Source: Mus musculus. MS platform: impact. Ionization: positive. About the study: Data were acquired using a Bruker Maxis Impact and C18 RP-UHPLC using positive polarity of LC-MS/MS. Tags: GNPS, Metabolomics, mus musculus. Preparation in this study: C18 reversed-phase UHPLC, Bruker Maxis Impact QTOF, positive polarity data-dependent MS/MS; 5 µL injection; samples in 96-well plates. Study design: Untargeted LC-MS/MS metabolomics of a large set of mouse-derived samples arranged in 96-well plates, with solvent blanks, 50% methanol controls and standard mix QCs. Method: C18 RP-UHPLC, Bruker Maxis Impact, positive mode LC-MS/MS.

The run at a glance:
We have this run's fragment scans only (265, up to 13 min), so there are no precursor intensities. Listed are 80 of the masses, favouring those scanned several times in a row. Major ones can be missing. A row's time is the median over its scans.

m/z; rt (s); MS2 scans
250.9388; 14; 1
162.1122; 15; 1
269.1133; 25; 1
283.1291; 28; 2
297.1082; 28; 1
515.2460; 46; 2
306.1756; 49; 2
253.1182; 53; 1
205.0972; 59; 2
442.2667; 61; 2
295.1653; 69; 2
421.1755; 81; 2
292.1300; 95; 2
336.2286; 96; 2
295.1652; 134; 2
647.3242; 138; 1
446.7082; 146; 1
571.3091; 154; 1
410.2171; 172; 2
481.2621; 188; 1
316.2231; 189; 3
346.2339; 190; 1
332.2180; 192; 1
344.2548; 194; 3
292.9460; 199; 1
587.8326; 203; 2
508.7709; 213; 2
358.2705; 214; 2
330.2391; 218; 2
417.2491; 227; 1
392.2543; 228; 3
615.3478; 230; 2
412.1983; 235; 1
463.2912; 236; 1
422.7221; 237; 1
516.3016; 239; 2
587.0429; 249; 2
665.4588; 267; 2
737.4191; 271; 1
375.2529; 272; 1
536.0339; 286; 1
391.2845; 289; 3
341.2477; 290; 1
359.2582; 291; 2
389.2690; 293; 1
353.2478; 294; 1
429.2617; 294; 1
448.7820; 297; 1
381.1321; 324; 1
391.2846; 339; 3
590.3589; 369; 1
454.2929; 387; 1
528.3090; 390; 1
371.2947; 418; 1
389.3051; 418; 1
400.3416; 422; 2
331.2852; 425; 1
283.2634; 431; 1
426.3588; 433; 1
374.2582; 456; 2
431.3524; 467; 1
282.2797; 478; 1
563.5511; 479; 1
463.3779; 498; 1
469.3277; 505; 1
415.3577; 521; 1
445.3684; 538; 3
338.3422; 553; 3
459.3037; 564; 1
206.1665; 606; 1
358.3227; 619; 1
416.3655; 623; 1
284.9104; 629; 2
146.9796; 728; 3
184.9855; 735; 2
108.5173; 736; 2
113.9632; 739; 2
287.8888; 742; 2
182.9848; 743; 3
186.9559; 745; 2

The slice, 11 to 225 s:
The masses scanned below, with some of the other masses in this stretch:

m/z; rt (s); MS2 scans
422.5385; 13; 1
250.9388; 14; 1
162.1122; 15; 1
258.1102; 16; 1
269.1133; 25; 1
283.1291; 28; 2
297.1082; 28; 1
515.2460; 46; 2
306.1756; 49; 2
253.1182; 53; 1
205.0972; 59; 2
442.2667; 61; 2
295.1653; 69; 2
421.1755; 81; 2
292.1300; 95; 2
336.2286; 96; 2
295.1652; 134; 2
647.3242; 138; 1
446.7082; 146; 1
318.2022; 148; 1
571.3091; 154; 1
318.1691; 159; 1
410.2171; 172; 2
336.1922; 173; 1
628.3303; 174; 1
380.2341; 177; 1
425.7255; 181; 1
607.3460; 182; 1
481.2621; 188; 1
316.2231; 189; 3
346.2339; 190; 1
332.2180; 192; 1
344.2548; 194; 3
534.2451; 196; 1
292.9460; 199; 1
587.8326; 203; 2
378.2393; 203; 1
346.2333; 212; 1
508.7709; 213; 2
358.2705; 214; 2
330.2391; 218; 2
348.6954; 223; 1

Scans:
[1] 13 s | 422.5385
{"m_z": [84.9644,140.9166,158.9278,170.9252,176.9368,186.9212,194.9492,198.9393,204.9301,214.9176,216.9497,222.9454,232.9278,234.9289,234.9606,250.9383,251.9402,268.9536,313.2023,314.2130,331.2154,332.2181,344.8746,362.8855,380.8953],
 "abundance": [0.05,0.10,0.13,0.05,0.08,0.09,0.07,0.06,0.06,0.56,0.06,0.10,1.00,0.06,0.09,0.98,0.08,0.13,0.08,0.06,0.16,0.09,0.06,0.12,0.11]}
Reads as inorganic or metal-containing ion. Estimated probability 0.80.

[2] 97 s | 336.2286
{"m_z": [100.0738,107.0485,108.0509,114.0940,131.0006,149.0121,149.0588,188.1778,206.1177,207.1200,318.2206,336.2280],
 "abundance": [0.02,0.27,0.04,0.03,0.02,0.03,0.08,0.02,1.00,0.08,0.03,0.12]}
C18H30N3O3+; most likely C18H29N3O3 as [M+H]+. No structure assigned. Estimated probability 0.99. Class: Phenols.
Possible structures for C18H29N3O3 [M+H]+ (probability): CC(=O)NCCCCNCCCNC(=O)CCc1ccc(O)cc1 (in silico): 0.22 | none of these: 0.78
Assigned peaks: 336.2280 precursor | 206.1177 C12H16NO2+ | 149.0588 C9H9O2+ | 107.0485 C7H7O+

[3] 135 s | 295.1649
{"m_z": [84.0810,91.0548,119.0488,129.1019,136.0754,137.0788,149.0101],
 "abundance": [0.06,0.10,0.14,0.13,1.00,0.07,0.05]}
H-Tyr-Leu-OH, CC(C)CC(NC(=O)C(N)Cc1ccc(O)cc1)C(=O)O or a close isomer (C15H22N2O4, [M+H]+). Estimated probability 0.94. Class: Carboxylic acids and derivatives.
Possible structures for C15H22N2O4 [M+H]+ (probability): H-Tyr-Leu-OH, CC(C)CC(NC(=O)C(N)Cc1ccc(O)cc1)C(=O)O: 0.40 | H-Tyr-Ile-OH, CCC(C)C(NC(=O)C(N)Cc1ccc(O)cc1)C(=O)O: 0.09 | none of these: 0.51
Assigned peaks: 136.0754 C8H10NO+ | 129.1019 C6H13N2O+ | 119.0488 C8H7O+ | 91.0548 C7H7+ | 84.0810 C5H10N+

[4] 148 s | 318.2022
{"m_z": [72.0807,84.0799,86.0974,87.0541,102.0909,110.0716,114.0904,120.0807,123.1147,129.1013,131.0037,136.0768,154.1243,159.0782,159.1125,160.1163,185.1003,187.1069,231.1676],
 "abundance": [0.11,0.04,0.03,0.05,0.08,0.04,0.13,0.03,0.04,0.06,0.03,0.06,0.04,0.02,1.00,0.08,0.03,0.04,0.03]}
C14H28N3O5+; most likely C14H27N3O5 as [M+H]+. No structure assigned. Estimated probability 0.95. Class: Carboxylic acids and derivatives.
Possible structures for C14H27N3O5 [M+H]+ (probability): Ser-Val-Leu, CC(C)CC(NC(=O)C(NC(=O)C(N)CO)C(C)C)C(=O)O: 0.14 | Ser-Val-Ile, CCC(C)C(NC(=O)C(NC(=O)C(N)CO)C(C)C)C(=O)O: 0.12 | none of these: 0.74
Assigned peaks: 187.1069 C8H15N2O3+ | 159.1125 C7H15N2O2+ | 129.1013 C6H13N2O+ | 114.0904 C6H12NO+ | 102.0909 C5H12NO+ | 87.0541 C3H7N2O+ | 72.0807 C4H10N+

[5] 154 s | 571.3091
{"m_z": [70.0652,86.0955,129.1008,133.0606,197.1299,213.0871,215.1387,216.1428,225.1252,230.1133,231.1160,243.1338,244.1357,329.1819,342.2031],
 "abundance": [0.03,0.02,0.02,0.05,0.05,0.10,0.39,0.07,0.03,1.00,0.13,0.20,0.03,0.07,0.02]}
C25H43N6O9+; most likely C25H42N6O9 as [M+H]+. No structure assigned. Estimated probability 0.99. Class: Polypeptides.
Possible structures for C25H42N6O9 [M+H]+ (probability): CCC(C)C(NC(=O)C(N)CCC(=O)O)C(=O)NC(C(=O)N1CCCC1C(=O)NC(CC(N)=O)C(=O)O)C(C)C: 0.49 | none of these: 0.51
Assigned peaks: 329.1819 C14H25N4O5+ | 230.1133 C9H16N3O4+ | 215.1387 C10H19N2O3+ | 133.0606 C4H9N2O3+

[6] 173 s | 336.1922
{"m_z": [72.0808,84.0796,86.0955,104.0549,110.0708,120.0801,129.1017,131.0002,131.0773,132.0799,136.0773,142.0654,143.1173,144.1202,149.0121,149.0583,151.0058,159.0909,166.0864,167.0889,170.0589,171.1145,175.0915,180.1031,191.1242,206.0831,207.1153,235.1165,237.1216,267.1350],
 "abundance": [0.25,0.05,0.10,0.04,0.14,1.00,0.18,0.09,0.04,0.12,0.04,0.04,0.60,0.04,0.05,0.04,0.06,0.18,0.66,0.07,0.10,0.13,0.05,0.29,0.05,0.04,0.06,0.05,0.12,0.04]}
C17H26N3O4+; most likely C17H25N3O4 as [M+H]+. No structure assigned. Estimated probability 0.91.
Possible structures for C17H25N3O4 [M+H]+ (probability): Gly-Leu-Phe, CC(C)CC(NC(=O)CN)C(=O)NC(Cc1ccccc1)C(=O)O: 0.19 | Leu-Gly-Phe, CC(C)CC(N)C(=O)NCC(=O)NC(Cc1ccccc1)C(=O)O: 0.05 | Val-Ala-Phe, CC(NC(=O)C(N)C(C)C)C(=O)NC(Cc1ccccc1)C(=O)O: 0.04 | none of these: 0.72
Assigned peaks: 170.0589 C11H8NO+ | 166.0864 C9H12NO2+ | 159.0909 C10H11N2+ | 143.1173 C7H15N2O+ | 142.0654 C10H8N+ | 132.0799 C9H10N+ | 129.1017 C6H13N2O+ | 120.0801 C8H10N+ | 110.0708 C5H8N3+ | 86.0955 C5H12N+ | 84.0796 C5H10N+ | 72.0808 C4H10N+

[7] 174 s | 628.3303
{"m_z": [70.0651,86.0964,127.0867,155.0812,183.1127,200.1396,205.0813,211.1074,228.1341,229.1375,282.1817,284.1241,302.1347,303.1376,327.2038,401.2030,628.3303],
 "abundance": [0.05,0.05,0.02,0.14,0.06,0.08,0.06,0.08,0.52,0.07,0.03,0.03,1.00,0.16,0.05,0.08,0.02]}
C27H46N7O10+; most likely C27H45N7O10 as [M+H]+. No structure assigned. Estimated probability 0.96. Class: Carboxylic acids and derivatives.
Assigned peaks: 628.3303 precursor | 401.2030 C17H29N4O7+ | 228.1341 C10H18N3O3+ | 211.1074 C10H15N2O3+ | 205.0813 C7H13N2O5+ | 200.1396 C9H18N3O2+ | 183.1127 C9H15N2O2+ | 155.0812 C7H11N2O2+ | 86.0964 C5H12N+ | 70.0651 C4H8N+

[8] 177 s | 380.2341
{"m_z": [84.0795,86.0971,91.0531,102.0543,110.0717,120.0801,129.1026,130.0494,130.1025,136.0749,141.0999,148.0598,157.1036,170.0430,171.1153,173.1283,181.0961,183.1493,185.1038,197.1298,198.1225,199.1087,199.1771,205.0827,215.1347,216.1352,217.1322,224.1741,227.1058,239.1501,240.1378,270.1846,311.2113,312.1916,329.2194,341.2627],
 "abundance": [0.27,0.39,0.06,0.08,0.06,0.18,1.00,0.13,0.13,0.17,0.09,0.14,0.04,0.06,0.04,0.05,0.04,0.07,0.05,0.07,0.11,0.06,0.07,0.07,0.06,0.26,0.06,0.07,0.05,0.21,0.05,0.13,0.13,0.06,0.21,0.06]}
Low-mass fragments fit 130.0494 C5H8NO3+, 120.0801 C8H10N+, 102.0543 C4H8NO2+. Often a marker: 120.0801 (phenylalanine immonium); isomers are possible. Formula: undetermined. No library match.

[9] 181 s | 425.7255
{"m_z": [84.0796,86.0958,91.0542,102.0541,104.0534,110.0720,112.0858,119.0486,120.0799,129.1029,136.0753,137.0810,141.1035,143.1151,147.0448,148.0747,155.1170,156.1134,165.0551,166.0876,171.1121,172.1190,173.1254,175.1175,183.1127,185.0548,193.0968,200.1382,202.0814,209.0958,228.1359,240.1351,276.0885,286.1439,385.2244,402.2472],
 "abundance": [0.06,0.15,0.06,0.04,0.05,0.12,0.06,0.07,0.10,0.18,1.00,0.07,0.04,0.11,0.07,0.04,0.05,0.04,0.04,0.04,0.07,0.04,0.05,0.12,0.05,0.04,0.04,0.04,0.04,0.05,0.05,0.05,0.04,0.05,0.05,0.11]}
Low-mass fragments fit 136.0753 C8H10NO+, 120.0799 C8H10N+, 91.0542 C7H7+, 86.0958 C5H12N+. Often a marker: 136.0753 (tyrosine immonium); isomers are possible. Formula: undetermined. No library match.

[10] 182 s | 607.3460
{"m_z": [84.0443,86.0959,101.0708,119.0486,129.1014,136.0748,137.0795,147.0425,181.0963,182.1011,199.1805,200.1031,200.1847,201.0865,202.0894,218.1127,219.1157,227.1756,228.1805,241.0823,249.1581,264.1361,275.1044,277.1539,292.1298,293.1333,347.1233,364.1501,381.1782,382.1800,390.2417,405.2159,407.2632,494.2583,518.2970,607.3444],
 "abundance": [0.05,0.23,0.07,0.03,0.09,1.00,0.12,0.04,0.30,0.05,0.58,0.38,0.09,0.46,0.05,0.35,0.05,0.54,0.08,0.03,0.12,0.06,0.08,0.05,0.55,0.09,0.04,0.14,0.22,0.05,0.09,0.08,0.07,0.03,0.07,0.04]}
C29H47N6O8+; most likely C29H46N6O8 as [M+H]+. No structure assigned. Estimated probability 0.76.
Possible structures for C29H46N6O8 [M+H]+ (probability): CCC(C)C(NC(=O)C(N)CC(C)C)C(=O)NC(Cc1ccc(O)cc1)C(=O)NC(CCC(N)=O)C(=O)NC(C)C(=O)O (in silico): 0.12 | CC(C)CC(N)C(=O)NC(CC(C)C)C(=O)NC(CCC(N)=O)C(=O)NC(C)C(=O)NC(Cc1ccc(O)cc1)C(=O)O: 0.08 | none of these: 0.80
Assigned peaks: 607.3444 precursor | 518.2970 C26H40N5O6+ loss of C3H7NO2 | 390.2417 C26H32NO2+ | 381.1782 C19H27NO7+• | 364.1501 C17H22N3O6+ | 292.1298 C16H20O5+• | 277.1539 C15H21N2O3+ | 249.1581 C12H19N5O+• | 227.1756 C12H23N2O2+ | 218.1127 C8H16N3O4+ | 201.0865 C8H13N2O4+ | 200.1031 C8H14N3O3+ | 199.1805 C11H23N2O+ | 181.0963 C9H13N2O2+ | 136.0748 C8H10NO+ | 129.1014 C6H13N2O+ | 101.0708 C4H9N2O+ | 86.0959 C5H12N+ | 84.0443 C4H6NO+

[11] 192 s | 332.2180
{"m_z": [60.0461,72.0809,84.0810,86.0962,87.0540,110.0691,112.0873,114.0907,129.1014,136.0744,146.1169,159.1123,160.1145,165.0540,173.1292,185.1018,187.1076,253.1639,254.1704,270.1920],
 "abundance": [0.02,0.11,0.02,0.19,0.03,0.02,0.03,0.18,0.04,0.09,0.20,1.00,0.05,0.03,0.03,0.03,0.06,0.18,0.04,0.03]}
C15H30N3O5+; most likely C15H29N3O5 as [M+H]+. No structure assigned. Estimated probability 0.95.
Assigned peaks: 187.1076 C8H15N2O3+ | 159.1123 C7H15N2O2+ | 146.1169 C7H16NO2+ | 129.1014 C6H13N2O+ | 114.0907 C6H12NO+ | 86.0962 C5H12N+ | 72.0809 C4H10N+

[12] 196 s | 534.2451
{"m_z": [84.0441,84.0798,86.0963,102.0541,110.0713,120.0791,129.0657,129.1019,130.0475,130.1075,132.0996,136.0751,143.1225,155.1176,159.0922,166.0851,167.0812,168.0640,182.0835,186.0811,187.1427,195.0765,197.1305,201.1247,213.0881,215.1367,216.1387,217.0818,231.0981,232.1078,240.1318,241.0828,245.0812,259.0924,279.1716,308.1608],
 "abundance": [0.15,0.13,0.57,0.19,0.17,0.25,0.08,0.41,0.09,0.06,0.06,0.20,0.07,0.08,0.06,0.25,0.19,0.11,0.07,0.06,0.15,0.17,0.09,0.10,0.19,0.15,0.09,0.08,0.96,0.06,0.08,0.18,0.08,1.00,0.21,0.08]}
Low-mass fragments fit 167.0812 C8H11N2O2+, 155.1176 C8H15N2O+, 136.0751 C8H10NO+, 129.1019 C6H13N2O+, 129.0657 C5H9N2O2+, 110.0713 C5H8N3+, 86.0963 C5H12N+, 84.0441 C4H6NO+. Often a marker: 136.0751 (tyrosine immonium), 110.0713 (histidine immonium), 86.0963 (leucine or isoleucine immonium); isomers are possible. Formula: undetermined. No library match.

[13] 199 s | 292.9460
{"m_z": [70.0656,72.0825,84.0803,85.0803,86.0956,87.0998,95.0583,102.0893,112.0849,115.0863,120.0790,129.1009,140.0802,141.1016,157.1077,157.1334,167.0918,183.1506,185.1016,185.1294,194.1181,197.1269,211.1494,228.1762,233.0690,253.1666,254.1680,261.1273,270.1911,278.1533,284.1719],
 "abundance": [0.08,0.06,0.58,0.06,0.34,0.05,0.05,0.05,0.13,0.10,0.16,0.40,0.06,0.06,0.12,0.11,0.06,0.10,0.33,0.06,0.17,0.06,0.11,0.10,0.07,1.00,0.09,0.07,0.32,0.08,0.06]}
Low-mass fragments fit 86.0956 C5H12N+, 84.0803 C5H10N+. Often a marker: 86.0956 (leucine or isoleucine immonium), 84.0803 (lysine or pipecolate immonium); isomers are possible. Formula: undetermined. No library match.

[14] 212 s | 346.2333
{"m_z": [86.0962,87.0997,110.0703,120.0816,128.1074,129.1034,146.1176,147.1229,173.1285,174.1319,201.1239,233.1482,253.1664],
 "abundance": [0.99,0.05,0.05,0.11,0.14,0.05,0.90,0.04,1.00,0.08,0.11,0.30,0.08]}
C16H32N3O5+; most likely C16H31N3O5 as [M+H]+. No structure assigned. Estimated probability 0.97.
Assigned peaks: 233.1482 C10H21N2O4+ | 201.1239 C9H17N2O3+ | 173.1285 C8H17N2O2+ | 146.1176 C7H16NO2+ | 128.1074 C7H14NO+ | 110.0703 C5H8N3+ | 86.0962 C5H12N+

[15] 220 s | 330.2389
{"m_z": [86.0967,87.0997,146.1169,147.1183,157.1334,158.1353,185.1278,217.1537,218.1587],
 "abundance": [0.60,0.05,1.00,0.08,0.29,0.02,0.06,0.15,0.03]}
C16H32N3O4+; most likely C16H31N3O4 as [M+H]+. No structure assigned. Estimated probability 0.97. Class: Polypeptides.
Assigned peaks: 217.1537 C10H21N2O3+ | 185.1278 C9H17N2O2+ | 157.1334 C8H17N2O+ | 146.1169 C7H16NO2+ | 86.0967 C5H12N+

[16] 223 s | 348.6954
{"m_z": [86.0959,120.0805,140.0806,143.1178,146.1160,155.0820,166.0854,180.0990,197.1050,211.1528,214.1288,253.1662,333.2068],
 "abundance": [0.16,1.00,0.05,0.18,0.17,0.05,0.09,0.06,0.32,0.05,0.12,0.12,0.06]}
Low-mass fragments fit 143.1178 C7H15N2O+, 120.0805 C8H10N+, 86.0959 C5H12N+. Often a marker: 120.0805 (phenylalanine immonium), 86.0959 (leucine or isoleucine immonium); isomers are possible. Formula: undetermined. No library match.

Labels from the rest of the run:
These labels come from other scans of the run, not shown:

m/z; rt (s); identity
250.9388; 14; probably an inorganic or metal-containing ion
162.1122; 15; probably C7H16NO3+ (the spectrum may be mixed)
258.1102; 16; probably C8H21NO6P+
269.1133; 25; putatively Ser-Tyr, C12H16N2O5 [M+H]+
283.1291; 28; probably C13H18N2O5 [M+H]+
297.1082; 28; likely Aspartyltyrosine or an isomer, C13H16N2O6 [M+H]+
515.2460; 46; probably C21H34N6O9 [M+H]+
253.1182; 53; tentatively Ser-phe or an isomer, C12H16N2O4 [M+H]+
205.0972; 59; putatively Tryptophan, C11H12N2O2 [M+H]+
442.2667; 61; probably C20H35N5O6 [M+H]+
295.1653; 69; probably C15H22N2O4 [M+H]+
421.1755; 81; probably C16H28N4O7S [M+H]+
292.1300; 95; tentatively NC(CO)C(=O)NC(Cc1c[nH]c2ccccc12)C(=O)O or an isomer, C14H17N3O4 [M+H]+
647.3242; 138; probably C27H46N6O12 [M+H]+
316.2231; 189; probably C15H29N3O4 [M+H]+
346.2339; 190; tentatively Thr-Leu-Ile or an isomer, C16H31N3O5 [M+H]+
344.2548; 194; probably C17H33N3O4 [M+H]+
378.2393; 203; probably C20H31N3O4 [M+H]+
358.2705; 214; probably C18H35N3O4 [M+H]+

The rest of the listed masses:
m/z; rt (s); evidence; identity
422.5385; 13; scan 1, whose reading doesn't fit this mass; unknown
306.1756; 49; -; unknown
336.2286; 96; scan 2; probably C18H29N3O3 [M+H]+
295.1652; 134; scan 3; H-Tyr-Leu-OH or an isomer, C15H22N2O4 [M+H]+
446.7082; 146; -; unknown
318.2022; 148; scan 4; probably C14H27N3O5 [M+H]+
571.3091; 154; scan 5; probably C25H42N6O9 [M+H]+
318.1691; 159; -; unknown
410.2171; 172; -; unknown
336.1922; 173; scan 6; probably C17H25N3O4 [M+H]+
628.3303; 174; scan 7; probably C27H45N7O10 [M+H]+
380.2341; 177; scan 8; unknown
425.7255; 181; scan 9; unknown
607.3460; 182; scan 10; probably C29H46N6O8 [M+H]+
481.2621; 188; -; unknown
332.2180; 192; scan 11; probably C15H29N3O5 [M+H]+
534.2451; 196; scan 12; unknown
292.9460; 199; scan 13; unknown
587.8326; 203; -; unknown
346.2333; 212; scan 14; probably C16H31N3O5 [M+H]+
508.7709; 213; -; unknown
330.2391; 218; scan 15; probably C16H31N3O4 [M+H]+
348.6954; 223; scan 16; unknown